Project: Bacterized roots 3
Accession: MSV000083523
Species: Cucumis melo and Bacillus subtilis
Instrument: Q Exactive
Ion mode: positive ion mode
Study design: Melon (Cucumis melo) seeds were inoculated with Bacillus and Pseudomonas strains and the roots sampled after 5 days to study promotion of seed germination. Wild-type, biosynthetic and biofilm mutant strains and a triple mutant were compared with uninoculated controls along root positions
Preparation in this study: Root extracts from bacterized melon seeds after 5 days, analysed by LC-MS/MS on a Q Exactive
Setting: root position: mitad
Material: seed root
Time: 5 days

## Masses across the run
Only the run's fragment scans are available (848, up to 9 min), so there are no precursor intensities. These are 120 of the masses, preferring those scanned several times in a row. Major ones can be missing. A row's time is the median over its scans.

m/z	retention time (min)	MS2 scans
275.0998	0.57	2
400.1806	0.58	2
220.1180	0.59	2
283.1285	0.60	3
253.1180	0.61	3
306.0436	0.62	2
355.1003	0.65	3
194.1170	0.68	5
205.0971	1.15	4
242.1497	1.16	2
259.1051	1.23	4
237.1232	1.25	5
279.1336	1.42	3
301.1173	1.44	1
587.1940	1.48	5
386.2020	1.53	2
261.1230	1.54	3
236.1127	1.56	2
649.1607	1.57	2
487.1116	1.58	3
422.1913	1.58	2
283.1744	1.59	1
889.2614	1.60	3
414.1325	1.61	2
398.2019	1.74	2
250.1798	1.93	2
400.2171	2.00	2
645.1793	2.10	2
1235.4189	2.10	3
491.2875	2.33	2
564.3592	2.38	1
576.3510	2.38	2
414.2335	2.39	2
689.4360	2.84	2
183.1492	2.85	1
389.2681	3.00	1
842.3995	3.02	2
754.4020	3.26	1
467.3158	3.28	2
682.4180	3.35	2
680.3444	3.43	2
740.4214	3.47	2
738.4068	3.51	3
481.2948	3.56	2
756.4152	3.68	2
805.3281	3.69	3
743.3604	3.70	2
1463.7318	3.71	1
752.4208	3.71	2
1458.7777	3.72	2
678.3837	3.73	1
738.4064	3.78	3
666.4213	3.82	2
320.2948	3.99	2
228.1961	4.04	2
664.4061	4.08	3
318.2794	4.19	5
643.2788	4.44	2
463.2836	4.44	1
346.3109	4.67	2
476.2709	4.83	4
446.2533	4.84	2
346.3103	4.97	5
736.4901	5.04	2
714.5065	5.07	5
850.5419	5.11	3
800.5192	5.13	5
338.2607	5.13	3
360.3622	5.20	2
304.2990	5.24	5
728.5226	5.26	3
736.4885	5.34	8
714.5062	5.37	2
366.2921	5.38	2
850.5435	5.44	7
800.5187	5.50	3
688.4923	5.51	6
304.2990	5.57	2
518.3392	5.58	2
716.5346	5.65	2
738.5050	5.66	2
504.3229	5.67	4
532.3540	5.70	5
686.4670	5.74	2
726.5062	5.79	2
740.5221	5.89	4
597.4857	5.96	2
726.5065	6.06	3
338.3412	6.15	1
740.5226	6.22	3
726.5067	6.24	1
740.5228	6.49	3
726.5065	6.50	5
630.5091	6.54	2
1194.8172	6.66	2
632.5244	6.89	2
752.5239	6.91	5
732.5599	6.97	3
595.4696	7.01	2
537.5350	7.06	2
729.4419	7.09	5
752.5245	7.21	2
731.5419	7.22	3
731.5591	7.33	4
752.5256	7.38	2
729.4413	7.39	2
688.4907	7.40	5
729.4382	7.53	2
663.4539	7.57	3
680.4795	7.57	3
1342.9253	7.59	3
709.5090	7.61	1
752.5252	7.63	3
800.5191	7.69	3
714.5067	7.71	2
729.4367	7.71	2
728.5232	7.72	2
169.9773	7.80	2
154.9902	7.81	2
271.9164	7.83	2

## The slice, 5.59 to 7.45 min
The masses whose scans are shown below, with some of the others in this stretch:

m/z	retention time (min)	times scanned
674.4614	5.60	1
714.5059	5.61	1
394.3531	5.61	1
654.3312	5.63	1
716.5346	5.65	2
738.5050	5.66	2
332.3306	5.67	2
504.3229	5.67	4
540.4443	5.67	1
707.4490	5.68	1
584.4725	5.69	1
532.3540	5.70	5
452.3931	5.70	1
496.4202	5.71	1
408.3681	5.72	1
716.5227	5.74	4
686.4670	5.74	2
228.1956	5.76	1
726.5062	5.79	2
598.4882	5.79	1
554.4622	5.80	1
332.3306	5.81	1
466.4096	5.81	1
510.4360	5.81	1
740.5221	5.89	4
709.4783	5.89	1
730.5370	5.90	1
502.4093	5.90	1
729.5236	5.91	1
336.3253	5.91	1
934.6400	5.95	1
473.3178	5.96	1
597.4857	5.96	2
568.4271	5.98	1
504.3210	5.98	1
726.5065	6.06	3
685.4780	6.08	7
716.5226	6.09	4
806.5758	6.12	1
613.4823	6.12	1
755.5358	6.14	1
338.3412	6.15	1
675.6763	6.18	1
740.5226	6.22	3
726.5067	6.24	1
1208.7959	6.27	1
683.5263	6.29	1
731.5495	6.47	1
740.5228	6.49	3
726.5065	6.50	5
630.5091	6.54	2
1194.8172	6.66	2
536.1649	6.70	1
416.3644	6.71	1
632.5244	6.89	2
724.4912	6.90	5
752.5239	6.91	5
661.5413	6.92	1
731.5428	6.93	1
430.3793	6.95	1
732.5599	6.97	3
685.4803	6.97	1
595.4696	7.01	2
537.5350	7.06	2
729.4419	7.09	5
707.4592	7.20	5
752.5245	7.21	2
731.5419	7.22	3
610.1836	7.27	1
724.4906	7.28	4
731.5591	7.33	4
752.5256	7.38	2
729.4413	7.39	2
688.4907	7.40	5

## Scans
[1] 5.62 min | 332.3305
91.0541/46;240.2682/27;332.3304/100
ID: Tentatively Benzyl-dimethyl-tetradecylammonium, CCCCCCCCCCCCCC[N+](C)(C)Cc1ccccc1 or a related isomer (C23H42N, [M]+). Likely class: Benzene and substituted derivatives.
Assigned peaks:
91.0541 C7H7+
240.2682 C16H34N+ (C7H8 lost)
332.3304 precursor

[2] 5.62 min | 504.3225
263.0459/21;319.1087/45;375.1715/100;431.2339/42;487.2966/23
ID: [M+NH4]+ of C29H43O4P; best candidate, uncertain: CC(C)(C)c1cc2c(c(C(C)(C)C)c1)OP(=O)(O)Oc1c(cc(C(C)(C)C)cc1C(C)(C)C)C2.
Assigned peaks:
263.0459 C13H12O4P+
319.1087 C17H20O4P+
375.1715 C21H28O4P+
431.2339 C25H36O4P+ (C4H11N lost)
487.2966 C29H44O4P+ (NH3 lost)
Structure candidates for C29H43O4P [M+NH4]+, most likely first:
CC(C)(C)c1cc2c(c(C(C)(C)C)c1)OP(=O)(O)Oc1c(cc(C(C)(C)C)cc1C(C)(C)C)C2, p=0.63
none of these, p=0.37

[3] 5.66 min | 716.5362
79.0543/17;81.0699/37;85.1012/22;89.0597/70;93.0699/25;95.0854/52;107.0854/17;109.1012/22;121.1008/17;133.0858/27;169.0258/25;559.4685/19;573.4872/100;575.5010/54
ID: Small ions: 133.0858 C6H13O3+, 121.1008 C9H13+, 109.1012 C8H13+, 107.0854 C8H11+, 95.0854 C7H11+, 93.0699 C7H9+, 89.0597 C4H9O2+, 85.1012 C6H13+, 81.0699 C6H9+, 79.0543 C6H7+. Commonly read as 133.0858 (polyethylene glycol unit), 89.0597 (polyethylene glycol unit), though other structures fit. No confident formula. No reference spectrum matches.

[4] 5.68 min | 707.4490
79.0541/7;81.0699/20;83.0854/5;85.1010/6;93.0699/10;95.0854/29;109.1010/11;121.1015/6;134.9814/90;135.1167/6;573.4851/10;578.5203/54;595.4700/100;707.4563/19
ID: Small ions: 135.1167 C10H15+, 121.1015 C9H13+, 109.1010 C8H13+, 95.0854 C7H11+, 93.0699 C7H9+, 85.1010 C6H13+, 83.0854 C6H11+, 81.0699 C6H9+, 79.0541 C6H7+. No confident formula. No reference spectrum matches.

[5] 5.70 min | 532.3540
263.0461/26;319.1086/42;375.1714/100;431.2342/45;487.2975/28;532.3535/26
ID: Losses from the precursor: C2H7N to 487.2975. Formula candidates: C31H51NO4P+, score 0.74. Top candidate: [M+H]+ of C31H50NO4P. Under C31H51NO4P+: assigned ions: 487.2975 C29H44O4P+, 431.2342 C25H36O4P+, 375.1714 C21H28O4P+, 319.1086 C17H20O4P+, 263.0461 C13H12O4P+. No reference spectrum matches.

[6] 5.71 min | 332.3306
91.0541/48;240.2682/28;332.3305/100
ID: Tentatively Benzyl-dimethyl-tetradecylammonium, CCCCCCCCCCCCCC[N+](C)(C)Cc1ccccc1 or a related isomer (C23H42N, [M]+).
Assigned peaks:
91.0541 C7H7+
240.2682 C16H34N+ (C7H8 lost)
332.3305 precursor

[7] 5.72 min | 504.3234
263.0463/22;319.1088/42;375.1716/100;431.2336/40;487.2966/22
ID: [M+NH4]+ of C29H43O4P; best candidate, uncertain: CC(C)(C)c1cc2c(c(C(C)(C)C)c1)OP(=O)(O)Oc1c(cc(C(C)(C)C)cc1C(C)(C)C)C2.
Assigned peaks:
263.0463 C13H12O4P+
319.1088 C17H20O4P+
375.1716 C21H28O4P+
431.2336 C25H36O4P+ (C4H11N lost)
487.2966 C29H44O4P+ (NH3 lost)
Structure candidates for C29H43O4P [M+NH4]+, most likely first:
CC(C)(C)c1cc2c(c(C(C)(C)C)c1)OP(=O)(O)Oc1c(cc(C(C)(C)C)cc1C(C)(C)C)C2, p=0.63
none of these, p=0.37

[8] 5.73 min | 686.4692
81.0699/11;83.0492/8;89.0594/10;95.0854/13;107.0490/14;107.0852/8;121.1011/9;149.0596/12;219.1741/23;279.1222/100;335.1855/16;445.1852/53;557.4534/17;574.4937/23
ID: Tentatively the lipid PE 30:0 (C35H70NO8P, [M+Na]+). This ion alone may not settle the call.
Assigned peaks:
81.0699 C6H9+
83.0492 C5H7O+
95.0854 C7H11+
107.0490 C7H7O+
107.0852 C8H11+
121.1011 C9H13+
149.0596 C9H9O2+
219.1741 C15H23O+
279.1222 C15H19O5+
335.1855 C19H27O5+
574.4937 C33H69NO4P+

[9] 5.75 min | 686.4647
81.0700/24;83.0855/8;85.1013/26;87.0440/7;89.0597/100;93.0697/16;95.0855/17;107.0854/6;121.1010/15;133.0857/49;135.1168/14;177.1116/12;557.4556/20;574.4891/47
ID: Small ions: 135.1168 C10H15+, 133.0857 C6H13O3+, 121.1010 C9H13+, 107.0854 C8H11+, 95.0855 C7H11+, 93.0697 C7H9+, 89.0597 C4H9O2+, 87.0440 C4H7O2+, 85.1013 C6H13+, 83.0855 C6H11+, 81.0700 C6H9+. Commonly read as 133.0857 (polyethylene glycol unit), 89.0597 (polyethylene glycol unit), though other structures fit. No confident formula. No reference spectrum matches.

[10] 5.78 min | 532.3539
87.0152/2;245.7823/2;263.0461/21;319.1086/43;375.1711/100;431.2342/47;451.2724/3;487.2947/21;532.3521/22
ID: Losses from the precursor: C2H7N to 487.2947. Formula candidates: C31H51NO4P+, score 0.22. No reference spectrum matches.

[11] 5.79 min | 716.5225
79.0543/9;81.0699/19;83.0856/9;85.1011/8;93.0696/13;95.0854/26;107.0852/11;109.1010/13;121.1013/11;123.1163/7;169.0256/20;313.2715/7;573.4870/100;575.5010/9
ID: C39H75NO8P+; most likely C39H71O8P as [M+NH4]+. No structure assigned. Likely class: Glycerophospholipids.
Assigned peaks:
79.0543 C6H7+
81.0699 C6H9+
83.0856 C6H11+
85.1011 C6H13+
93.0696 C7H9+
95.0854 C7H11+
107.0852 C8H11+
109.1010 C8H13+
121.1013 C9H13+
123.1163 C9H15+
169.0256 C4H10O5P+
573.4870 C37H65O4+
575.5010 C37H67O4+

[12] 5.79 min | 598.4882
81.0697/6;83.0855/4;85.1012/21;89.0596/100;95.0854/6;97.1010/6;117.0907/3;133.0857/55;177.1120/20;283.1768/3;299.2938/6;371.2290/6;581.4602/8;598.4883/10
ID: Tentatively CCCCCCCCCCCCCCCOCCOCCOCCOCCOCCOCCOCCOCCO or a related isomer (C31H64O9, [M+NH4]+). Likely class: Organooxygen compounds.
Assigned peaks:
81.0697 C6H9+
85.1012 C6H13+
95.0854 C7H11+
97.1010 C7H13+
299.2938 C19H39O2+
581.4602 C31H65O9+ (NH3 lost)
598.4883 precursor

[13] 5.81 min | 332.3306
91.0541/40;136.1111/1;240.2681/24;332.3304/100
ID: Tentatively Benzyl-dimethyl-tetradecylammonium, CCCCCCCCCCCCCC[N+](C)(C)Cc1ccccc1 or a related isomer (C23H42N, [M]+). Likely class: Benzene and substituted derivatives.
Assigned peaks:
91.0541 C7H7+
240.2681 C16H34N+ (C7H8 lost)
332.3304 precursor

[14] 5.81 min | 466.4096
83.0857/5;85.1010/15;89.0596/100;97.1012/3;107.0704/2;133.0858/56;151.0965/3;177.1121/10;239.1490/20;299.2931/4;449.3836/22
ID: Tentatively CCCCCCCCCCCCCCCOCCOCCOCCOCCOCCO or a related isomer (C25H52O6, [M+NH4]+). Likely class: Organooxygen compounds.
Assigned peaks:
83.0857 C6H11+
85.1010 C6H13+
239.1490 C10H23O6+
449.3836 C25H53O6+ (NH3 lost)

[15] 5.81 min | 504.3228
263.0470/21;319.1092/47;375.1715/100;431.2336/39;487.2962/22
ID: [M+NH4]+ of C29H43O4P; best candidate, uncertain: CC(C)(C)c1cc2c(c(C(C)(C)C)c1)OP(=O)(O)Oc1c(cc(C(C)(C)C)cc1C(C)(C)C)C2.
Assigned peaks:
263.0470 C13H12O4P+
319.1092 C17H20O4P+
375.1715 C21H28O4P+
431.2336 C25H36O4P+ (C4H11N lost)
487.2962 C29H44O4P+ (NH3 lost)
Structure candidates for C29H43O4P [M+NH4]+, most likely first:
CC(C)(C)c1cc2c(c(C(C)(C)C)c1)OP(=O)(O)Oc1c(cc(C(C)(C)C)cc1C(C)(C)C)C2, p=0.63
none of these, p=0.37

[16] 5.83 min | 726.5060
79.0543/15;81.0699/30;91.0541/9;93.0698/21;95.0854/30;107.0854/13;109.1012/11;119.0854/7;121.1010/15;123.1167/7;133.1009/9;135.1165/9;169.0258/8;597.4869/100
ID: Tentatively CCC=CCC=CCC=CCCCCCCCC(=O)OC(COC(=O)CCCCCCCC=CCC=CCCCCC)COP(=O)(O)OC or a related isomer (C40H69O8P, [M+NH4]+).
Assigned peaks:
79.0543 C6H7+
81.0699 C6H9+
91.0541 C7H7+
93.0698 C7H9+
95.0854 C7H11+
107.0854 C8H11+
109.1012 C8H13+
119.0854 C9H11+
121.1010 C9H13+
123.1167 C9H15+
133.1009 C10H13+
135.1165 C10H15+
169.0258 C4H10O5P+

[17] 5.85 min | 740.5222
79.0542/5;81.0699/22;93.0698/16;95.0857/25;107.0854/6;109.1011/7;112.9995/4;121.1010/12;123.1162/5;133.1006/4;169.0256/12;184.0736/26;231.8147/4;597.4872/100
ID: Best ion formula, uncertain: C41H75NO8P+.
Assigned peaks:
79.0542 C6H7+
81.0699 C6H9+
93.0698 C7H9+
95.0857 C7H11+
107.0854 C8H11+
109.1011 C8H13+
121.1010 C9H13+
123.1162 C9H15+
133.1006 C10H13+
169.0256 C4H10O5P+
184.0736 C5H15NO4P+

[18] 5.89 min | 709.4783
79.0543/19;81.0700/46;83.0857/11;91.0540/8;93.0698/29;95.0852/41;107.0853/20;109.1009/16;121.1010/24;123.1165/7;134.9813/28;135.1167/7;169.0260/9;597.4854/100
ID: Tentatively CCC=CCC=CCC=CCCCCCCCC(=O)OC(COC(=O)CCCCCCCC=CCC=CCCCCC)COP(=O)(O)OC or a related isomer (C40H69O8P, [M+H]+). Likely class: Glycerophospholipids.
Assigned peaks:
79.0543 C6H7+
81.0700 C6H9+
83.0857 C6H11+
91.0540 C7H7+
93.0698 C7H9+
95.0852 C7H11+
107.0853 C8H11+
109.1009 C8H13+
121.1010 C9H13+
123.1165 C9H15+
135.1167 C10H15+
169.0260 C4H10O5P+
597.4854 C39H65O4+

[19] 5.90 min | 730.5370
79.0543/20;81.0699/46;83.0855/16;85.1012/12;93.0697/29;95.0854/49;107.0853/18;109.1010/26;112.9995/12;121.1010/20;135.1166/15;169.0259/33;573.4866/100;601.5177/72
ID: C40H77NO8P+; most likely C40H73O8P as [M+NH4]+. No structure assigned. Likely class: Glycerophospholipids.
Assigned peaks:
79.0543 C6H7+
81.0699 C6H9+
83.0855 C6H11+
85.1012 C6H13+
93.0697 C7H9+
95.0854 C7H11+
107.0853 C8H11+
109.1010 C8H13+
112.9995 CH6O4P+
121.1010 C9H13+
135.1166 C10H15+
169.0259 C4H10O5P+
573.4866 C37H65O4+
601.5177 C39H69O4+
Structure candidates for C40H73O8P [M+NH4]+, most likely first:
CCC=CCC=CCC=CCCCCCCCCCC(=O)OC(COC(=O)CCCCCCCCCCCCCCC)COP(=O)(O)OC, p=0.10
CCC=CCC=CCC=CCCCCCCCC(=O)OC(COC(=O)CCCCCCCCCCCCCCC)COP(=O)(O)OCCC (in silico), p=0.05
CCC=CCC=CCC=CCCCCCCCC(=O)OC(COC(=O)CCCCCCCCCCCCCCCCC)COP(=O)(O)OC, p=0.04
none of these, p=0.81

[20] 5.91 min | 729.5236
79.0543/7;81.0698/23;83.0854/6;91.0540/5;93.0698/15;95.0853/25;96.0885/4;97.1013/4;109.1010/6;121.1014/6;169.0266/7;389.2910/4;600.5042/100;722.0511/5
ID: Small ions: 121.1014 C9H13+, 109.1010 C8H13+, 95.0853 C7H11+, 93.0698 C7H9+, 91.0540 C7H7+, 83.0854 C6H11+, 81.0698 C6H9+, 79.0543 C6H7+. No confident formula. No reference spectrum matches.

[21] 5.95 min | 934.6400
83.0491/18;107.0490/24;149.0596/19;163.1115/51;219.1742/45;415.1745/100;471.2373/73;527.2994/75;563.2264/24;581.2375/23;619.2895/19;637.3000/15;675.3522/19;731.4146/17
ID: [M+NH4]+ of C56H84O10, probably CC(C)(C)c1cc(CCC(=O)OCC(CO)(COC(=O)CCc2cc(C(C)(C)C)c(O)c(C(C)(C)C)c2)COC(=O)CCc2cc(C(C)(C)C)c(O)c(C(C)(C)C)c2)cc(C(C)(C)C)c1O.
Assigned peaks:
83.0491 C5H7O+
107.0490 C7H7O+ hydroxybenzyl
149.0596 C9H9O2+
163.1115 C11H15O+
219.1742 C15H23O+ (*Cc1cc(C(C)(C)C)c(O)c(C(C)(C)C)c1)
415.1745 C23H27O7+
471.2373 C27H35O7+
527.2994 C31H43O7+
581.2375 C32H37O10+
637.3000 C36H45O10+
Structure candidates for C56H84O10 [M+NH4]+, most likely first:
CC(C)(C)c1cc(CCC(=O)OCC(CO)(COC(=O)CCc2cc(C(C)(C)C)c(O)c(C(C)(C)C)c2)COC(=O)CCc2cc(C(C)(C)C)c(O)c(C(C)(C)C)c2)cc(C(C)(C)C)c1O, p=0.75
none of these, p=0.25

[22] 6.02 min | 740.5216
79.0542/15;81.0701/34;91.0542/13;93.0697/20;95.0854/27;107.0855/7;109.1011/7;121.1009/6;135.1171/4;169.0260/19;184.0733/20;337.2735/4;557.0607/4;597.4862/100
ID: Best ion formula, uncertain: C41H75NO8P+.
Assigned peaks:
79.0542 C6H7+
81.0701 C6H9+
91.0542 C7H7+
93.0697 C7H9+
95.0854 C7H11+
107.0855 C8H11+
109.1011 C8H13+
121.1009 C9H13+
135.1171 C10H15+
169.0260 C4H10O5P+
184.0733 C5H15NO4P+
337.2735 C21H37O3+

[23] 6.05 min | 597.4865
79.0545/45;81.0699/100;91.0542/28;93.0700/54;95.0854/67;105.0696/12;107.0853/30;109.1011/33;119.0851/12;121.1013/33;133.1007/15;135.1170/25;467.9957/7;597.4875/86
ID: Best ion formula, uncertain: C39H65O4+.
Assigned peaks:
79.0545 C6H7+
81.0699 C6H9+
91.0542 C7H7+
93.0700 C7H9+
95.0854 C7H11+
105.0696 C8H9+
107.0853 C8H11+
109.1011 C8H13+
119.0851 C9H11+
121.1013 C9H13+
133.1007 C10H13+
135.1170 C10H15+
597.4875 precursor

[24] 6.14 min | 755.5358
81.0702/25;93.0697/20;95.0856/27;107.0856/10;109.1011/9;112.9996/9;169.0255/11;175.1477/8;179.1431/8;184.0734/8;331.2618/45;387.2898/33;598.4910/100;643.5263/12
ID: Small ions: 109.1011 C8H13+, 107.0856 C8H11+, 95.0856 C7H11+, 93.0697 C7H9+, 81.0702 C6H9+. No confident formula. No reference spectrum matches.

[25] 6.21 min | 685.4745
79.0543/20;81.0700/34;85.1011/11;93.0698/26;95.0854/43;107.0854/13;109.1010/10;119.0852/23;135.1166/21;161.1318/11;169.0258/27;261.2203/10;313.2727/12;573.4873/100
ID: Small ions: 161.1318 C12H17+, 135.1166 C10H15+, 119.0852 C9H11+, 109.1010 C8H13+, 107.0854 C8H11+, 95.0854 C7H11+, 93.0698 C7H9+, 85.1011 C6H13+, 81.0700 C6H9+, 79.0543 C6H7+. No confident formula. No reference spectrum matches.

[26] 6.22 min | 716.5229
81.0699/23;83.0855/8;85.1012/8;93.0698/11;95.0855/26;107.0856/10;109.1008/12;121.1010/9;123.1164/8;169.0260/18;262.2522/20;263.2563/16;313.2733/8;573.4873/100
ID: Best ion formula, uncertain: C39H75NO8P+.
Assigned peaks:
81.0699 C6H9+
83.0855 C6H11+
85.1012 C6H13+
93.0698 C7H9+
95.0855 C7H11+
107.0856 C8H11+
109.1008 C8H13+
121.1010 C9H13+
123.1164 C9H15+
169.0260 C4H10O5P+
262.2522 C18H32N+
313.2733 C19H37O3+
573.4873 C37H65O4+

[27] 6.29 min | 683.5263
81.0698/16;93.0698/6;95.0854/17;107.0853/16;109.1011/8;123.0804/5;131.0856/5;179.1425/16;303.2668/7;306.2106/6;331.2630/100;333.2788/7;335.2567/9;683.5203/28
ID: Small ions: 131.0856 C10H11+, 123.0804 C8H11O+, 109.1011 C8H13+, 107.0853 C8H11+, 95.0854 C7H11+, 93.0698 C7H9+, 81.0698 C6H9+. Formula candidates: C43H71O6+, score 0.19. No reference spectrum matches.

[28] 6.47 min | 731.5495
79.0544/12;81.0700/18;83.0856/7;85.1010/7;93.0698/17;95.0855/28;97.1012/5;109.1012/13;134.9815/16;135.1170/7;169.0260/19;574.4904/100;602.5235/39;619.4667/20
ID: Small ions: 135.1170 C10H15+, 109.1012 C8H13+, 97.1012 C7H13+, 95.0855 C7H11+, 93.0698 C7H9+, 85.1010 C6H13+, 83.0856 C6H11+, 81.0700 C6H9+, 79.0544 C6H7+. No confident formula. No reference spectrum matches.

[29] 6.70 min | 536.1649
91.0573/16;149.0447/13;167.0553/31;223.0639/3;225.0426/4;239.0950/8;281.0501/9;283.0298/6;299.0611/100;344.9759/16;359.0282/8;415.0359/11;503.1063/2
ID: Likely siloxane background ion.

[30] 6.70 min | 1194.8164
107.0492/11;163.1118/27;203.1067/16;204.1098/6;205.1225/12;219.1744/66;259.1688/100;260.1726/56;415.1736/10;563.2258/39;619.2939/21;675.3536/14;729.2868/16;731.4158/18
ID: Small ions: 163.1118 C11H15O+, 107.0492 C7H7O+. No confident formula. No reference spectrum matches.

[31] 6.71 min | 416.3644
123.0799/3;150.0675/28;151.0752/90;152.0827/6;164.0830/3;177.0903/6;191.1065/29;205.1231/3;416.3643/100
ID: Formula candidates: C24H51NO2P+, score 0.23. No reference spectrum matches.

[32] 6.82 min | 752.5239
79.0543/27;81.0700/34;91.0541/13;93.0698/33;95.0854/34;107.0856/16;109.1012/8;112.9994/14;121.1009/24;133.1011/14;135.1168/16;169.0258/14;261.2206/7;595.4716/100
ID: Tentatively CCC=CCC=CCC=CCC=CCCCCC(=O)OC(COC(=O)CCCCCCCC=CCC=CCCCCCC)COP(=O)(O)OCC or a related isomer (C42H71O8P, [M+NH4]+).
Assigned peaks:
79.0543 C6H7+
81.0700 C6H9+
91.0541 C7H7+
93.0698 C7H9+
95.0854 C7H11+
107.0856 C8H11+
109.1012 C8H13+
112.9994 CH6O4P+
121.1009 C9H13+
133.1011 C10H13+
135.1168 C10H15+
169.0258 C4H10O5P+
261.2206 C18H29O+

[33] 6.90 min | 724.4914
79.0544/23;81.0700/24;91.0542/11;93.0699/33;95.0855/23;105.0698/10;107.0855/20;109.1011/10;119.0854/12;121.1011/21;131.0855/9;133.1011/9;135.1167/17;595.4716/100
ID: Best ion formula, uncertain: C40H71NO8P+.
Assigned peaks:
79.0544 C6H7+
81.0700 C6H9+
91.0542 C7H7+
93.0699 C7H9+
95.0855 C7H11+
105.0698 C8H9+
107.0855 C8H11+
109.1011 C8H13+
119.0854 C9H11+
121.1011 C9H13+
131.0855 C10H11+
133.1011 C10H13+
135.1167 C10H15+

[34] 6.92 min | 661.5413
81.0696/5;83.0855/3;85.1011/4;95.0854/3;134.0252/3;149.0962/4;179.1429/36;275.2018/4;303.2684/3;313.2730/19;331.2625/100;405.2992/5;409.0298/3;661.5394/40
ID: Small ions: 81.0696 C6H9+. Formula candidates: C41H73O6+, score 0.49. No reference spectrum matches.

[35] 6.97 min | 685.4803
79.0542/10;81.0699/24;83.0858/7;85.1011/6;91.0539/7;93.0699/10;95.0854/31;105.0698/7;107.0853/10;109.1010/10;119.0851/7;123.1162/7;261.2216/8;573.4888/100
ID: Tentatively CCC=CCC=CCC=CCCCCCCCC(=O)OC(COC(=O)CCCCCCCCCCCCCCC)COP(=O)(O)OC or a related isomer (C38H69O8P, [M+H]+). Likely class: Glycerophospholipids.
Assigned peaks:
79.0542 C6H7+
81.0699 C6H9+
83.0858 C6H11+
85.1011 C6H13+
91.0539 C7H7+
93.0699 C7H9+
95.0854 C7H11+
105.0698 C8H9+
107.0853 C8H11+
109.1010 C8H13+
119.0851 C9H11+
123.1162 C9H15+
261.2216 C18H29O+
573.4888 C37H65O4+

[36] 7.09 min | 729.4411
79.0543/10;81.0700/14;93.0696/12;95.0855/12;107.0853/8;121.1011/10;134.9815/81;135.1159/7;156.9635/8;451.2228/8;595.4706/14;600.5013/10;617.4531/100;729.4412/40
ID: Small ions: 121.1011 C9H13+, 107.0853 C8H11+, 95.0855 C7H11+, 93.0696 C7H9+, 81.0700 C6H9+, 79.0543 C6H7+. No confident formula. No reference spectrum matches.

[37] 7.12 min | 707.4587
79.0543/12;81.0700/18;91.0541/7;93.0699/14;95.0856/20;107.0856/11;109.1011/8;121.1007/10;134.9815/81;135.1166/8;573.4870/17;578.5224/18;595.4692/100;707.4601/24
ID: C38H69NaO8P+; most likely C38H69O8P as [M+Na]+. No structure assigned. Likely class: Glycerophospholipids.
Assigned peaks:
79.0543 C6H7+
81.0700 C6H9+
91.0541 C7H7+
93.0699 C7H9+
95.0856 C7H11+
107.0856 C8H11+
109.1011 C8H13+
121.1007 C9H13+
134.9815 CH5NaO4P+
135.1166 C10H15+
707.4601 precursor

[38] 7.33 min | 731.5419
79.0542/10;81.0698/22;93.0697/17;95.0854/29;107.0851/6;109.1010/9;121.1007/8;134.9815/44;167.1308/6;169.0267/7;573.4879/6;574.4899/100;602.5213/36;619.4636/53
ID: Best ion formula, uncertain: C40H77NO8P+. What was isolated is the M+1 isotope of that ion.

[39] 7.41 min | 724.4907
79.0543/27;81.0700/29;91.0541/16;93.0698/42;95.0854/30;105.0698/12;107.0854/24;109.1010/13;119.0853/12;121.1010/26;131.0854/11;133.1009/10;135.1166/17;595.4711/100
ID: Best ion formula, uncertain: C38H72NNaO8P+. This ion alone may not settle the call.
Assigned peaks:
79.0543 C6H7+
81.0700 C6H9+
91.0541 C7H7+
93.0698 C7H9+
95.0854 C7H11+
105.0698 C8H9+
107.0854 C8H11+
109.1010 C8H13+
119.0853 C9H11+
121.1010 C9H13+
131.0854 C10H11+
133.1009 C10H13+
135.1166 C10H15+

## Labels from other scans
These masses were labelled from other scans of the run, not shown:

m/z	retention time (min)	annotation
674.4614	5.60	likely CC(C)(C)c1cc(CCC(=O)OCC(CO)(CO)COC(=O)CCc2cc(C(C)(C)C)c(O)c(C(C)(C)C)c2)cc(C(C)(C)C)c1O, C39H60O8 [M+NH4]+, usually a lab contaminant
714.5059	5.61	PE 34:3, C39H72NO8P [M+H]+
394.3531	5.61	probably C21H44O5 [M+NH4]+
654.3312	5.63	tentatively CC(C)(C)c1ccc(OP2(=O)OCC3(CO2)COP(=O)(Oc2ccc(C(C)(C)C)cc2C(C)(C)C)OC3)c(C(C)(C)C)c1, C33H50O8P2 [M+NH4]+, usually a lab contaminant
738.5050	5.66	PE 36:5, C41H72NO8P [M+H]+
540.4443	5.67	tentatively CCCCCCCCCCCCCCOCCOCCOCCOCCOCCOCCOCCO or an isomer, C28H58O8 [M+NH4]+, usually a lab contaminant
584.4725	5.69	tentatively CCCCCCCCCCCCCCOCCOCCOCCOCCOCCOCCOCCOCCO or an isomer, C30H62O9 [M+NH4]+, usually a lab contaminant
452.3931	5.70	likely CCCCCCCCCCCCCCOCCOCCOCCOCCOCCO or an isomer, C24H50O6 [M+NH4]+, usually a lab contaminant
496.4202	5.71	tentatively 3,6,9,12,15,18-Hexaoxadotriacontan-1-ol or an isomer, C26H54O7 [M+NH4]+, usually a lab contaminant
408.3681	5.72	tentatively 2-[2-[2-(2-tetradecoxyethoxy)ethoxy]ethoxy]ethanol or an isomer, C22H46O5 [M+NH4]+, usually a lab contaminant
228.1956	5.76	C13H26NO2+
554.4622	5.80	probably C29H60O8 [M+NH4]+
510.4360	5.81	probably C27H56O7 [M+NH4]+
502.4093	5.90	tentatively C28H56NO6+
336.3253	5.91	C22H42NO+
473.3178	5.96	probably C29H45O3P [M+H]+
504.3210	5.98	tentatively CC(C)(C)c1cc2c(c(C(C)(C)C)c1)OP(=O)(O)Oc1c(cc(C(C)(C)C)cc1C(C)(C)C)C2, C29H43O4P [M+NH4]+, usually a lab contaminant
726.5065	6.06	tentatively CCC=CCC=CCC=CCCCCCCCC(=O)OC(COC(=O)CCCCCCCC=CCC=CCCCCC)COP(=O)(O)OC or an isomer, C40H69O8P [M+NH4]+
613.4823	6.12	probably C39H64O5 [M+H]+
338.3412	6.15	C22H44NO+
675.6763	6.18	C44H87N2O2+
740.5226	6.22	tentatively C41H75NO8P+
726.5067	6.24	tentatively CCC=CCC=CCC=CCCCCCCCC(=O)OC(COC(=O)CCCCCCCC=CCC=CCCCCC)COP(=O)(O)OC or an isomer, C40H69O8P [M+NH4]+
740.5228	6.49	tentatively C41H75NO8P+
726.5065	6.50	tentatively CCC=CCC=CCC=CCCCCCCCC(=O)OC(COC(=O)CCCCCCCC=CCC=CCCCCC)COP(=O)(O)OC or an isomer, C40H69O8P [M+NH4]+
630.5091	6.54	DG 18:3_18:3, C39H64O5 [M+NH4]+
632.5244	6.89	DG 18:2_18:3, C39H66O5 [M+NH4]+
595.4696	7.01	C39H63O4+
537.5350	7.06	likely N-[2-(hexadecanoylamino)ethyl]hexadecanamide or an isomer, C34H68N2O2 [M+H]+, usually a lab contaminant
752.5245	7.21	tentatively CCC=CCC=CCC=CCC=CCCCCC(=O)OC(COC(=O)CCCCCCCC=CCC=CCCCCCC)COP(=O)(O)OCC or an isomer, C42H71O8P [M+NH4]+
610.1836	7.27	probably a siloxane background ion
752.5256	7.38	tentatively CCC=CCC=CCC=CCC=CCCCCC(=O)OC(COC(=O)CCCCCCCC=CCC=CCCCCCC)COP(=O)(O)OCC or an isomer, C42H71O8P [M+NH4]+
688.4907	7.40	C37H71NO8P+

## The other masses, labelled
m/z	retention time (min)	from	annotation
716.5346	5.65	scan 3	unlabelled
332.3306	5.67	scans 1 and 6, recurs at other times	tentatively Benzyl-dimethyl-tetradecylammonium or an isomer, C23H42N [M]+, usually a lab contaminant (perhaps background, or a peak's tail)
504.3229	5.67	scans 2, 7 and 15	tentatively CC(C)(C)c1cc2c(c(C(C)(C)C)c1)OP(=O)(O)Oc1c(cc(C(C)(C)C)cc1C(C)(C)C)C2, C29H43O4P [M+NH4]+, usually a lab contaminant
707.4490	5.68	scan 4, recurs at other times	unlabelled (perhaps background, or a peak's tail)
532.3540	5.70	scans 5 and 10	unlabelled
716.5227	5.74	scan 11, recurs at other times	probably C39H71O8P [M+NH4]+ (perhaps background, or a peak's tail)
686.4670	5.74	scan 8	tentatively PE 30:0, C35H70NO8P [M+Na]+
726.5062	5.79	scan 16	tentatively CCC=CCC=CCC=CCCCCCCCC(=O)OC(COC(=O)CCCCCCCC=CCC=CCCCCC)COP(=O)(O)OC or an isomer, C40H69O8P [M+NH4]+
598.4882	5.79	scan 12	tentatively CCCCCCCCCCCCCCCOCCOCCOCCOCCOCCOCCOCCOCCO or an isomer, C31H64O9 [M+NH4]+, usually a lab contaminant
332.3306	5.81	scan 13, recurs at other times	tentatively Benzyl-dimethyl-tetradecylammonium or an isomer, C23H42N [M]+, usually a lab contaminant (perhaps background, or a peak's tail)
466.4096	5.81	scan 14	tentatively CCCCCCCCCCCCCCCOCCOCCOCCOCCOCCO or an isomer, C25H52O6 [M+NH4]+, usually a lab contaminant
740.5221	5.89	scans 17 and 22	tentatively C41H75NO8P+
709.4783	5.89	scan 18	tentatively CCC=CCC=CCC=CCCCCCCCC(=O)OC(COC(=O)CCCCCCCC=CCC=CCCCCC)COP(=O)(O)OC or an isomer, C40H69O8P [M+H]+
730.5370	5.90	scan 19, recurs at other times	probably C40H73O8P [M+NH4]+ (perhaps background, or a peak's tail)
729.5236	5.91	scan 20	unlabelled
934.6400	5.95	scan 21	likely CC(C)(C)c1cc(CCC(=O)OCC(CO)(COC(=O)CCc2cc(C(C)(C)C)c(O)c(C(C)(C)C)c2)COC(=O)CCc2cc(C(C)(C)C)c(O)c(C(C)(C)C)c2)cc(C(C)(C)C)c1O, C56H84O10 [M+NH4]+, usually a lab contaminant
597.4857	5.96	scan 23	tentatively C39H65O4+
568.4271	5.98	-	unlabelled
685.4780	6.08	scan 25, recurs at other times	unlabelled (perhaps background, or a peak's tail)
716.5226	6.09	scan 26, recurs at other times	tentatively C39H75NO8P+ (perhaps background, or a peak's tail)
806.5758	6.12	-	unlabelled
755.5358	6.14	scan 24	unlabelled
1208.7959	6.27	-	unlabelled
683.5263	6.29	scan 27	unlabelled
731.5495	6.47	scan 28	unlabelled
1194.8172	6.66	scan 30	unlabelled
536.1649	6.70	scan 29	probably a siloxane background ion
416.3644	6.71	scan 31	unlabelled
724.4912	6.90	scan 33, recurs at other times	tentatively C40H71NO8P+ (perhaps background, or a peak's tail)
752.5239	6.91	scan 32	tentatively CCC=CCC=CCC=CCC=CCCCCC(=O)OC(COC(=O)CCCCCCCC=CCC=CCCCCCC)COP(=O)(O)OCC or an isomer, C42H71O8P [M+NH4]+
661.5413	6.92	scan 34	unlabelled
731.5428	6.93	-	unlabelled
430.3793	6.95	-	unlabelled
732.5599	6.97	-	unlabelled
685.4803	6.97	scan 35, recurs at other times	tentatively CCC=CCC=CCC=CCCCCCCCC(=O)OC(COC(=O)CCCCCCCCCCCCCCC)COP(=O)(O)OC or an isomer, C38H69O8P [M+H]+ (perhaps background, or a peak's tail)
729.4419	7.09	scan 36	unlabelled
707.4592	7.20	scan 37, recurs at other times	probably C38H69O8P [M+Na]+ (perhaps background, or a peak's tail)
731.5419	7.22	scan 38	perhaps an isotope peak of C40H77NO8P+
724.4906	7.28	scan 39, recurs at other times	tentatively C38H72NNaO8P+ (perhaps background, or a peak's tail)
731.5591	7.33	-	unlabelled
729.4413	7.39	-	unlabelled